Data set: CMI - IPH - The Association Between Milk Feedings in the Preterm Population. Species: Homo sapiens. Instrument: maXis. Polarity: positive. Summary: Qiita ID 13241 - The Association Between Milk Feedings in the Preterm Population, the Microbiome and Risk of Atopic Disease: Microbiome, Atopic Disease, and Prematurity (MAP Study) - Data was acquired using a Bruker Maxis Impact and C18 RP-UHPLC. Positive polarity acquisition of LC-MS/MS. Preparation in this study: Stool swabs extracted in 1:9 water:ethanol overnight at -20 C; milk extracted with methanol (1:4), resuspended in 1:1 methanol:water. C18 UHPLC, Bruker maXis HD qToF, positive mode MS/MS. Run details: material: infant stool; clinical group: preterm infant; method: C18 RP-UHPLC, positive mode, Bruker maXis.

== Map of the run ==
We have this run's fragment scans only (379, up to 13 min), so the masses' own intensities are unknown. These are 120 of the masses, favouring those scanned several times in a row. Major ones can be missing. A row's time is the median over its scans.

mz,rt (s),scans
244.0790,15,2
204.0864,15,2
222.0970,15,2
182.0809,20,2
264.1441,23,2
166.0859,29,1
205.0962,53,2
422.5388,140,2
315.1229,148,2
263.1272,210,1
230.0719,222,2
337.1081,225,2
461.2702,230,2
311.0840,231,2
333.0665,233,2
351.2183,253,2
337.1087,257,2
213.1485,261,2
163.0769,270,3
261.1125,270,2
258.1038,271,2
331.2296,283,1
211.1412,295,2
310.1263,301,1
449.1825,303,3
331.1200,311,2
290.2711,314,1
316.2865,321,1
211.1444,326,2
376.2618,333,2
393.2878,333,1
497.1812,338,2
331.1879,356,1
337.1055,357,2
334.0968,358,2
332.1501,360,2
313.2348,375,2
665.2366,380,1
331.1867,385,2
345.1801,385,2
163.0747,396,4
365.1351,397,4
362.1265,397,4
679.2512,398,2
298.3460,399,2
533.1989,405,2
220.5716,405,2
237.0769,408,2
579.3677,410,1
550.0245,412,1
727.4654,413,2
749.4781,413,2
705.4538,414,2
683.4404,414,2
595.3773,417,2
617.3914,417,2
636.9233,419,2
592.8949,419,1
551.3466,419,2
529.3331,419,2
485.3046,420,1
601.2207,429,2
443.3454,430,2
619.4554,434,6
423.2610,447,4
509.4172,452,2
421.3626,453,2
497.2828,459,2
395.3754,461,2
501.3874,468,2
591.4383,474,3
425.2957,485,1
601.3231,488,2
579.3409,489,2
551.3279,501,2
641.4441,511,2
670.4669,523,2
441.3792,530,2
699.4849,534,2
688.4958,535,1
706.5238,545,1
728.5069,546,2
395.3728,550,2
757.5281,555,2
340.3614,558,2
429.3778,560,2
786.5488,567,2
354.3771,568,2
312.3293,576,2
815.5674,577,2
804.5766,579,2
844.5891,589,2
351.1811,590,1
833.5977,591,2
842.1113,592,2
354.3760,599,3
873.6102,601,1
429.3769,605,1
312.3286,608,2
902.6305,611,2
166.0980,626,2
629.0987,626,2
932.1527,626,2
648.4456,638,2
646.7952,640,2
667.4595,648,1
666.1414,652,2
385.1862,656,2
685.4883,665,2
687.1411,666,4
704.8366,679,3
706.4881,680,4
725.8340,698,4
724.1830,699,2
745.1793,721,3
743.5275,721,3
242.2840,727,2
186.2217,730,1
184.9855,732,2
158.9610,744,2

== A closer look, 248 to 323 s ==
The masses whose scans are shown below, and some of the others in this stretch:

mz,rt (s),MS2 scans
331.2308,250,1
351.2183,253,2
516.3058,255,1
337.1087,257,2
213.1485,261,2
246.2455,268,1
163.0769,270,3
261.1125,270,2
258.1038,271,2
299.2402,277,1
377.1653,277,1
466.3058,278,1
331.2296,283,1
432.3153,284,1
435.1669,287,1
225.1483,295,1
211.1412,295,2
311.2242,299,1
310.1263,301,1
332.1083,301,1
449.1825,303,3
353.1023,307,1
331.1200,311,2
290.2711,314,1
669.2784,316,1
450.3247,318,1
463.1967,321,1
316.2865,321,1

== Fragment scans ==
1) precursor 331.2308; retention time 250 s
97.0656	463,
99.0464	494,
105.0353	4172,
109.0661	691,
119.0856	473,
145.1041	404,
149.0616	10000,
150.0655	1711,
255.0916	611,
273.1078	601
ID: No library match. Ranked ion formulas (unconfirmed): C18H35O3S+, score 0.31.

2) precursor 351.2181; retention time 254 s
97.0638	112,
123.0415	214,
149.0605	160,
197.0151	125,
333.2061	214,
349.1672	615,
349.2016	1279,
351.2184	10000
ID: Tentative composition C18H32NaO5+. A better scan would help confirm this.

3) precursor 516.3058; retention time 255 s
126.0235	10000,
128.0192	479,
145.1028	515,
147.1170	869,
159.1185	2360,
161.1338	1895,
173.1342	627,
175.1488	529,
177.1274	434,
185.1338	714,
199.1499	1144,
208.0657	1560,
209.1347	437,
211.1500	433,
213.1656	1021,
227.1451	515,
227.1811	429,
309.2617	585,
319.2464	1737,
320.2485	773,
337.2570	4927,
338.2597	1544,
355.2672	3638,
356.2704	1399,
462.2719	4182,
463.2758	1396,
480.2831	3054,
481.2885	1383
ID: [M+H]+ of C26H45NO7S, probably taurohyocholic acid, CC(CCC(=O)NCCS(=O)(=O)O)C1CCC2C3C(O)C(O)C4CC(O)CCC4(C)C3CCC12C. Estimated probability 0.74. Likely class: Steroids and steroid derivatives.
Structure candidates for C26H45NO7S [M+H]+, most likely first: taurohyocholic acid, CC(CCC(=O)NCCS(=O)(=O)O)C1CCC2C3C(O)C(O)C4CC(O)CCC4(C)C3CCC12C (0.74) | none of these (0.26)
Peak formulas, by exact mass: m/z 480.2831 C26H42NO5S+ (loss of 2 H2O) | m/z 462.2719 C26H40NO4S+ (loss of 3 H2O) | m/z 309.2617 C20H37S+ | m/z 208.0657 C7H14NO4S+ (*C(C)CCC(=O)NCCS(=O)(=O)O) | m/z 177.1274 C12H17O+ | m/z 175.1488 C13H19+ | m/z 161.1338 C12H17+ | m/z 147.1170 C11H15+ | m/z 128.0192 CH6NO6+ | m/z 126.0235 C2H8NO3S+

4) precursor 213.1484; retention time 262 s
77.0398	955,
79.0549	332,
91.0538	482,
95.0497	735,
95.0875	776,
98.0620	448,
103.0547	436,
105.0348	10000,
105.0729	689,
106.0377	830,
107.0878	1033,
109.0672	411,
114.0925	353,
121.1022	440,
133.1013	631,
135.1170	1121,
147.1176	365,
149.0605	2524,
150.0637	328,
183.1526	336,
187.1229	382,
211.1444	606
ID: Tentative composition C12H21O3+. The call may need more than this one scan. Estimated probability 0.68.
Peak formulas, by exact mass: m/z 135.1170 C10H15+ (loss of C2H6O3) | m/z 133.1013 C10H13+ | m/z 121.1022 C9H13+ (loss of C3H8O3) | m/z 105.0348 C7H5O+ | m/z 103.0547 C8H7+ | m/z 95.0497 C6H7O+ | m/z 91.0538 C7H7+ | m/z 77.0398 C6H5+

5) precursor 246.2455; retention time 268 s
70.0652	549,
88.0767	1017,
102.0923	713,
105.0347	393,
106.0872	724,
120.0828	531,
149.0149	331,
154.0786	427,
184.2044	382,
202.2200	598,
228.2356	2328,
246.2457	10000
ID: The ion is C14H32NO2+.

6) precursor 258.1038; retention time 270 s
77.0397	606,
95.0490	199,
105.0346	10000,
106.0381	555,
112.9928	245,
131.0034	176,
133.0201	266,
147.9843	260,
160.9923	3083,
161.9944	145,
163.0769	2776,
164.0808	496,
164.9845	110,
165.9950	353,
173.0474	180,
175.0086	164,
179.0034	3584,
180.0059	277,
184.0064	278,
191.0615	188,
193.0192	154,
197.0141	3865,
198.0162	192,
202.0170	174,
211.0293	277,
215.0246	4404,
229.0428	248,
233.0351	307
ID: Reads as calcium adduct ion (CaC10H20NO4+). Estimated probability 0.52.

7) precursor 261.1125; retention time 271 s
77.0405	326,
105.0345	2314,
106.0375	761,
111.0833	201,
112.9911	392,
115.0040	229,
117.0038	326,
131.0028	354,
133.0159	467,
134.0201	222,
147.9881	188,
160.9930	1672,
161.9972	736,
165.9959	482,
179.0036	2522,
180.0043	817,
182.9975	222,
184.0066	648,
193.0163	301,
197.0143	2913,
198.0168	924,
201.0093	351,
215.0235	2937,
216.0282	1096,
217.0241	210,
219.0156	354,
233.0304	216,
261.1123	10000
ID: Tentative composition C13H18NaO4+. Another ion of the same compound would help confirm this.

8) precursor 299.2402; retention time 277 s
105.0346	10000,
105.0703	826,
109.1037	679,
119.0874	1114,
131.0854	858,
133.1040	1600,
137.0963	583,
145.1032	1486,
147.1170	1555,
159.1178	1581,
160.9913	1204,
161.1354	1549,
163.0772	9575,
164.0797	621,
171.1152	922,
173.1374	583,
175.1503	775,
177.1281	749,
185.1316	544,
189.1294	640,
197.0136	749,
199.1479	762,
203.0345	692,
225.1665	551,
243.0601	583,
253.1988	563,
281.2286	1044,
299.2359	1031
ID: The ion is C21H31O+.

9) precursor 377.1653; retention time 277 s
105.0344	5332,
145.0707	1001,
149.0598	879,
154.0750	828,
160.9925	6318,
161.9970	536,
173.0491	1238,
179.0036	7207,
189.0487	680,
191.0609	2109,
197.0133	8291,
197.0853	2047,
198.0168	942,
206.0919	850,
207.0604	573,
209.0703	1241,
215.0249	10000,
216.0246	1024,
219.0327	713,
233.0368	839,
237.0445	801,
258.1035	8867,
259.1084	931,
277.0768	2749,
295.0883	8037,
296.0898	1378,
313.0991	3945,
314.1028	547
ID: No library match. Ranked ion formulas (unconfirmed): C18H25N4O3S+, score 0.18.

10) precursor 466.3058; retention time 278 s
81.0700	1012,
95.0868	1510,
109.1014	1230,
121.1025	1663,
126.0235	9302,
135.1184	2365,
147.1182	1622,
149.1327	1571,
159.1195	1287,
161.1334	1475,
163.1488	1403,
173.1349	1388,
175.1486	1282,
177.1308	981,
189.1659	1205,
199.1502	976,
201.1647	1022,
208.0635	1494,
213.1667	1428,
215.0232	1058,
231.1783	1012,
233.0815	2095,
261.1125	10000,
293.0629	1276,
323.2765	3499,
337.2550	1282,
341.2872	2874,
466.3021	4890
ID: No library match. No formula scored well. Low-mass fragments fit 163.1488 C12H19+, 135.1184 C10H15+, 121.1025 C9H13+, 95.0868 C7H11+.

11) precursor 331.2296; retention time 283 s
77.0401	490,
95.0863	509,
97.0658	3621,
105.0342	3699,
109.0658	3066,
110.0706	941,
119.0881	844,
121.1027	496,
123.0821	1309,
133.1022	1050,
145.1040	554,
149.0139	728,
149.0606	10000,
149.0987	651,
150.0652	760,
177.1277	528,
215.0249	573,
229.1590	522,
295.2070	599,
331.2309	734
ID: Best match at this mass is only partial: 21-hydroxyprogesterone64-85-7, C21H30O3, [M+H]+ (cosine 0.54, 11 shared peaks). Ranked ion formulas (unconfirmed): C18H35O3S+, score 0.34. Low-mass fragments fit 123.0821 C8H11O+, 95.0863 C7H11+.

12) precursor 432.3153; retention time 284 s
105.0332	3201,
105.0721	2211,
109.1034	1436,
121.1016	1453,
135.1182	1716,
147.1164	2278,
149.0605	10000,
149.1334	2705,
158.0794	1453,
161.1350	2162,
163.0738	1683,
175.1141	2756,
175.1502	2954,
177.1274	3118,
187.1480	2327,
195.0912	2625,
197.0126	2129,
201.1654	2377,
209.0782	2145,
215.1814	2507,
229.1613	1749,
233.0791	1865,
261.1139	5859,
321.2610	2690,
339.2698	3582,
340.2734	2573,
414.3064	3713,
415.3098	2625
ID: Tentative composition C26H42NO4+. Estimated probability 0.56.
Peak formulas, by exact mass: m/z 339.2698 C24H35O+ (loss of C2H7NO3) | m/z 321.2610 C24H33+ | m/z 261.1139 C15H17O4+ | m/z 233.0791 C13H13O4+ | m/z 229.1613 C16H21O+ | m/z 215.1814 C16H23+ | m/z 201.1654 C15H21+ | m/z 187.1480 C14H19+ | m/z 177.1274 C12H17O+ | m/z 175.1502 C13H19+ | m/z 163.0738 C10H11O2+ | m/z 158.0794 C7H12NO3+ | m/z 149.1334 C11H17+ | m/z 149.0605 C9H9O2+ | m/z 147.1164 C11H15+ | m/z 135.1182 C10H15+ | m/z 121.1016 C9H13+ | m/z 105.0332 C7H5O+

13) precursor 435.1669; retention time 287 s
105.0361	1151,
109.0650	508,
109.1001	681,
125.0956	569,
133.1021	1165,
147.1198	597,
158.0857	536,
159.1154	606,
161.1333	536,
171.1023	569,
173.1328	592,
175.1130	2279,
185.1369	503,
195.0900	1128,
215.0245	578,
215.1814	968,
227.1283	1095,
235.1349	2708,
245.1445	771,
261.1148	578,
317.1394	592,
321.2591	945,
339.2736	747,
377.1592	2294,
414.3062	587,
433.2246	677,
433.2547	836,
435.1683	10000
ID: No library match. No formula scored well.

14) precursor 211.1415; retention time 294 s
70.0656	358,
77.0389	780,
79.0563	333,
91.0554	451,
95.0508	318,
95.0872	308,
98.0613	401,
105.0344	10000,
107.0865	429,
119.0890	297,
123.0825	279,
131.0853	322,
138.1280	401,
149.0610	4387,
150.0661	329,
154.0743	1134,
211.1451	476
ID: Tentative composition C11H19N2O2+. Estimated probability 0.88.
Peak formulas, by exact mass: m/z 211.1451 C11H19N2O2+ (precursor) | m/z 138.1280 C9H16N+ (loss of C2H3NO2) | m/z 107.0865 C8H11+ | m/z 105.0344 C7H5O+ | m/z 98.0613 C5H8NO+ | m/z 91.0554 C7H7+ | m/z 77.0389 C6H5+

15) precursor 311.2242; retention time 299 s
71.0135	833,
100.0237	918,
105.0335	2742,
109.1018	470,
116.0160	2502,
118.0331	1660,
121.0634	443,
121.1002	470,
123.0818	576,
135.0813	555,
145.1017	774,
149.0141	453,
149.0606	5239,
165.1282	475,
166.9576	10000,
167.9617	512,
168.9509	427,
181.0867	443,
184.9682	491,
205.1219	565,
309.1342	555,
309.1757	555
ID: Tentative composition C18H31O4+. A better scan would help confirm this. Much of the strong signal is not assigned to this ion.

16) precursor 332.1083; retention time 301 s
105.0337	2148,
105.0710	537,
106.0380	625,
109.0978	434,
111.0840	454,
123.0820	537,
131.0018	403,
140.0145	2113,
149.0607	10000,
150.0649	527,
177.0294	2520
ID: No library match. Ranked ion formulas (unconfirmed): C12H18N3O8+, score 0.36.

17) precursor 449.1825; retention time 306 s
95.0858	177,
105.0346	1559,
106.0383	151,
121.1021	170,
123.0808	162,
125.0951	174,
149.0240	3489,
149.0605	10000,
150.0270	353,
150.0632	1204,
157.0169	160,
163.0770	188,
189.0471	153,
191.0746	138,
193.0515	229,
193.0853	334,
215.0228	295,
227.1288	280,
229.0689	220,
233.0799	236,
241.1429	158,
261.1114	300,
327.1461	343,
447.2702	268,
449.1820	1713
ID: Tentative composition C21H30NaO9+. A better scan would help confirm this. Estimated probability 0.63.
Peak formulas, by exact mass: m/z 449.1820 C21H30NaO9+ (precursor) | m/z 149.0605 C9H9O2+ | m/z 149.0240 C8H5O3+ | m/z 105.0346 C7H5O+

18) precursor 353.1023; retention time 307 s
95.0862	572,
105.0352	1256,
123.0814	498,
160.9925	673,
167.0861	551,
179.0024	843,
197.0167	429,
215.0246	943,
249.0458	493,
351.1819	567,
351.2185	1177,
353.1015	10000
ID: Tentative composition C18H18NaO6+. Another ion of the same compound would help confirm this.

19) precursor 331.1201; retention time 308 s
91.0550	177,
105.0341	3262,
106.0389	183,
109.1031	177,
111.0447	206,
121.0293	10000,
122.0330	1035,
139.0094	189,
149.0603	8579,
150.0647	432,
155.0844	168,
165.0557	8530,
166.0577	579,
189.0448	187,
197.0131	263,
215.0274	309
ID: Ion C18H19O6+, likely [M+H]+ of C18H18O6; structure open. Estimated probability 0.91. Likely class: Benzene and substituted derivatives. A better scan would help confirm this.
Structure candidates for C18H18O6 [M+H]+, most likely first: O=C(OCCOCCOC(=O)c1ccc(O)cc1)c1ccccc1 (in silico) (0.15) | O=C(OCCOCCOC(=O)c1ccccc1O)c1ccccc1 (in silico) (0.06) | none of these (0.79)
Peak formulas, by exact mass: m/z 165.0557 C9H9O3+ | m/z 149.0603 C9H9O2+ | m/z 121.0293 C7H5O2+ | m/z 105.0341 C7H5O+

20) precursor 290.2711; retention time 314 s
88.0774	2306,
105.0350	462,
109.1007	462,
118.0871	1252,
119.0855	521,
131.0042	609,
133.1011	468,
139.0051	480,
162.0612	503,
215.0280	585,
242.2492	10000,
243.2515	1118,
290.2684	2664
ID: Ion C16H36NO3+, likely [M+H]+ of C16H35NO3; structure open. Estimated probability 0.79. Likely class: Organonitrogen compounds.
Structure candidates for C16H35NO3 [M+H]+, most likely first: N,N-bis(2-hydroxyethyl)dodecan-1-amine oxide, CCCCCCCCCCCC[N+]([O-])(CCO)CCO (0.46) | none of these (0.54)
Peak formulas, by exact mass: m/z 290.2684 C16H36NO3+ (precursor) | m/z 242.2492 C15H32NO+ (loss of CH4O2) | m/z 133.1011 C10H13+ | m/z 119.0855 C9H11+ | m/z 118.0871 C5H12NO2+ | m/z 109.1007 C8H13+ | m/z 88.0774 C4H10NO+

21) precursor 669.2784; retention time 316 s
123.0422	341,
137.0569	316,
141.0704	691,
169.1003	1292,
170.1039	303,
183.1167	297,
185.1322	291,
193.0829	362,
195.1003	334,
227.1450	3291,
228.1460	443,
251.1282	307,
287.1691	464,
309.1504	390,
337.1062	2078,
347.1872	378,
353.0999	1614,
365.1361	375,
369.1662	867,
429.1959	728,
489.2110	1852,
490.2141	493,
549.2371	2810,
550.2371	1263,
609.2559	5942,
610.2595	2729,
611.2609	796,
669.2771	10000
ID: Tentative composition C30H46NaO15+. Estimated probability 0.69.
Peak formulas, by exact mass: m/z 669.2771 C30H46NaO15+ (precursor) | m/z 489.2110 C24H34NaO9+ | m/z 429.1959 C17H33O12+ | m/z 369.1662 C20H26NaO5+ | m/z 347.1872 C20H27O5+ | m/z 309.1504 C20H21O3+ | m/z 227.1450 C16H19O+ | m/z 193.0829 C9H14NaO3+ | m/z 183.1167 C14H15+ | m/z 141.0704 C11H9+ | m/z 137.0569 C6H10NaO2+

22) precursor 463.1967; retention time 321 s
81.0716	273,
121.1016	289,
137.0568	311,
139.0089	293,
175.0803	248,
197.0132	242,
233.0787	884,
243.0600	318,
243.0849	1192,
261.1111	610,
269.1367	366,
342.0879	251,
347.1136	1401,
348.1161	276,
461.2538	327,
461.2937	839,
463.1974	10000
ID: Tentative composition C22H32NaO9+. A better scan would help confirm this. Estimated probability 0.76.
Peak formulas, by exact mass: m/z 463.1974 C22H32NaO9+ (precursor) | m/z 347.1136 C16H20NaO7+ | m/z 243.0600 C12H12NaO4+ | m/z 137.0568 C6H10NaO2+ | m/z 121.1016 C9H13+ | m/z 81.0716 C6H9+

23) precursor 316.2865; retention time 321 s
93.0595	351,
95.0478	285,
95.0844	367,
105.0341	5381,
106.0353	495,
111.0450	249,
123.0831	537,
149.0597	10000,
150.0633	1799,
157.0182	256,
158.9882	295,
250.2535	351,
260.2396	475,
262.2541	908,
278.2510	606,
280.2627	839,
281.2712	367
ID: Tentative composition C18H38NO3+.

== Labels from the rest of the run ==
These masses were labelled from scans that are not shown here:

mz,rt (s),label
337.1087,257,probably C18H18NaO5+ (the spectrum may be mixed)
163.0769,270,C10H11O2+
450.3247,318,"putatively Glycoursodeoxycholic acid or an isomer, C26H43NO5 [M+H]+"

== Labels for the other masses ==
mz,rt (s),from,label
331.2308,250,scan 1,unlabelled
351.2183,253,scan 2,tentatively C18H32NaO5+
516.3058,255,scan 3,"likely taurohyocholic acid, C26H45NO7S [M+H]+"
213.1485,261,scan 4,tentatively C12H21O3+
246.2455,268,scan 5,probably C14H32NO2+
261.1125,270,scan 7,tentatively C13H18NaO4+
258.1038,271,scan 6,probably a calcium adduct ion
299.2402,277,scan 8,probably C21H31O+
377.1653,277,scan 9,unlabelled
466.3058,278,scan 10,unlabelled
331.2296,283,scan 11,unlabelled
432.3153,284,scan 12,tentatively C26H42NO4+
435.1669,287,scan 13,unlabelled
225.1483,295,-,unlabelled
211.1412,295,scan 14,tentatively C11H19N2O2+
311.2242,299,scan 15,tentatively C18H31O4+ (the spectrum may be mixed)
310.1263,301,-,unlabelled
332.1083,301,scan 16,unlabelled
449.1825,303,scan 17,tentatively C21H30NaO9+
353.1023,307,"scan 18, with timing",probably [M+Na]+ of the molecule that gives 331.1200 (C18H18O6)
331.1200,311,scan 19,probably C18H18O6 [M+H]+
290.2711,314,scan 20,probably C16H35NO3 [M+H]+
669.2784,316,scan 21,tentatively C30H46NaO15+
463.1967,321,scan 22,tentatively C22H32NaO9+
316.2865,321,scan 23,tentatively C18H38NO3+

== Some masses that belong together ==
- At 311 s, 2 masses probably come from one molecule, C18H18O6: 331.1200 [M+H]+ and 353.1023 [M+Na]+.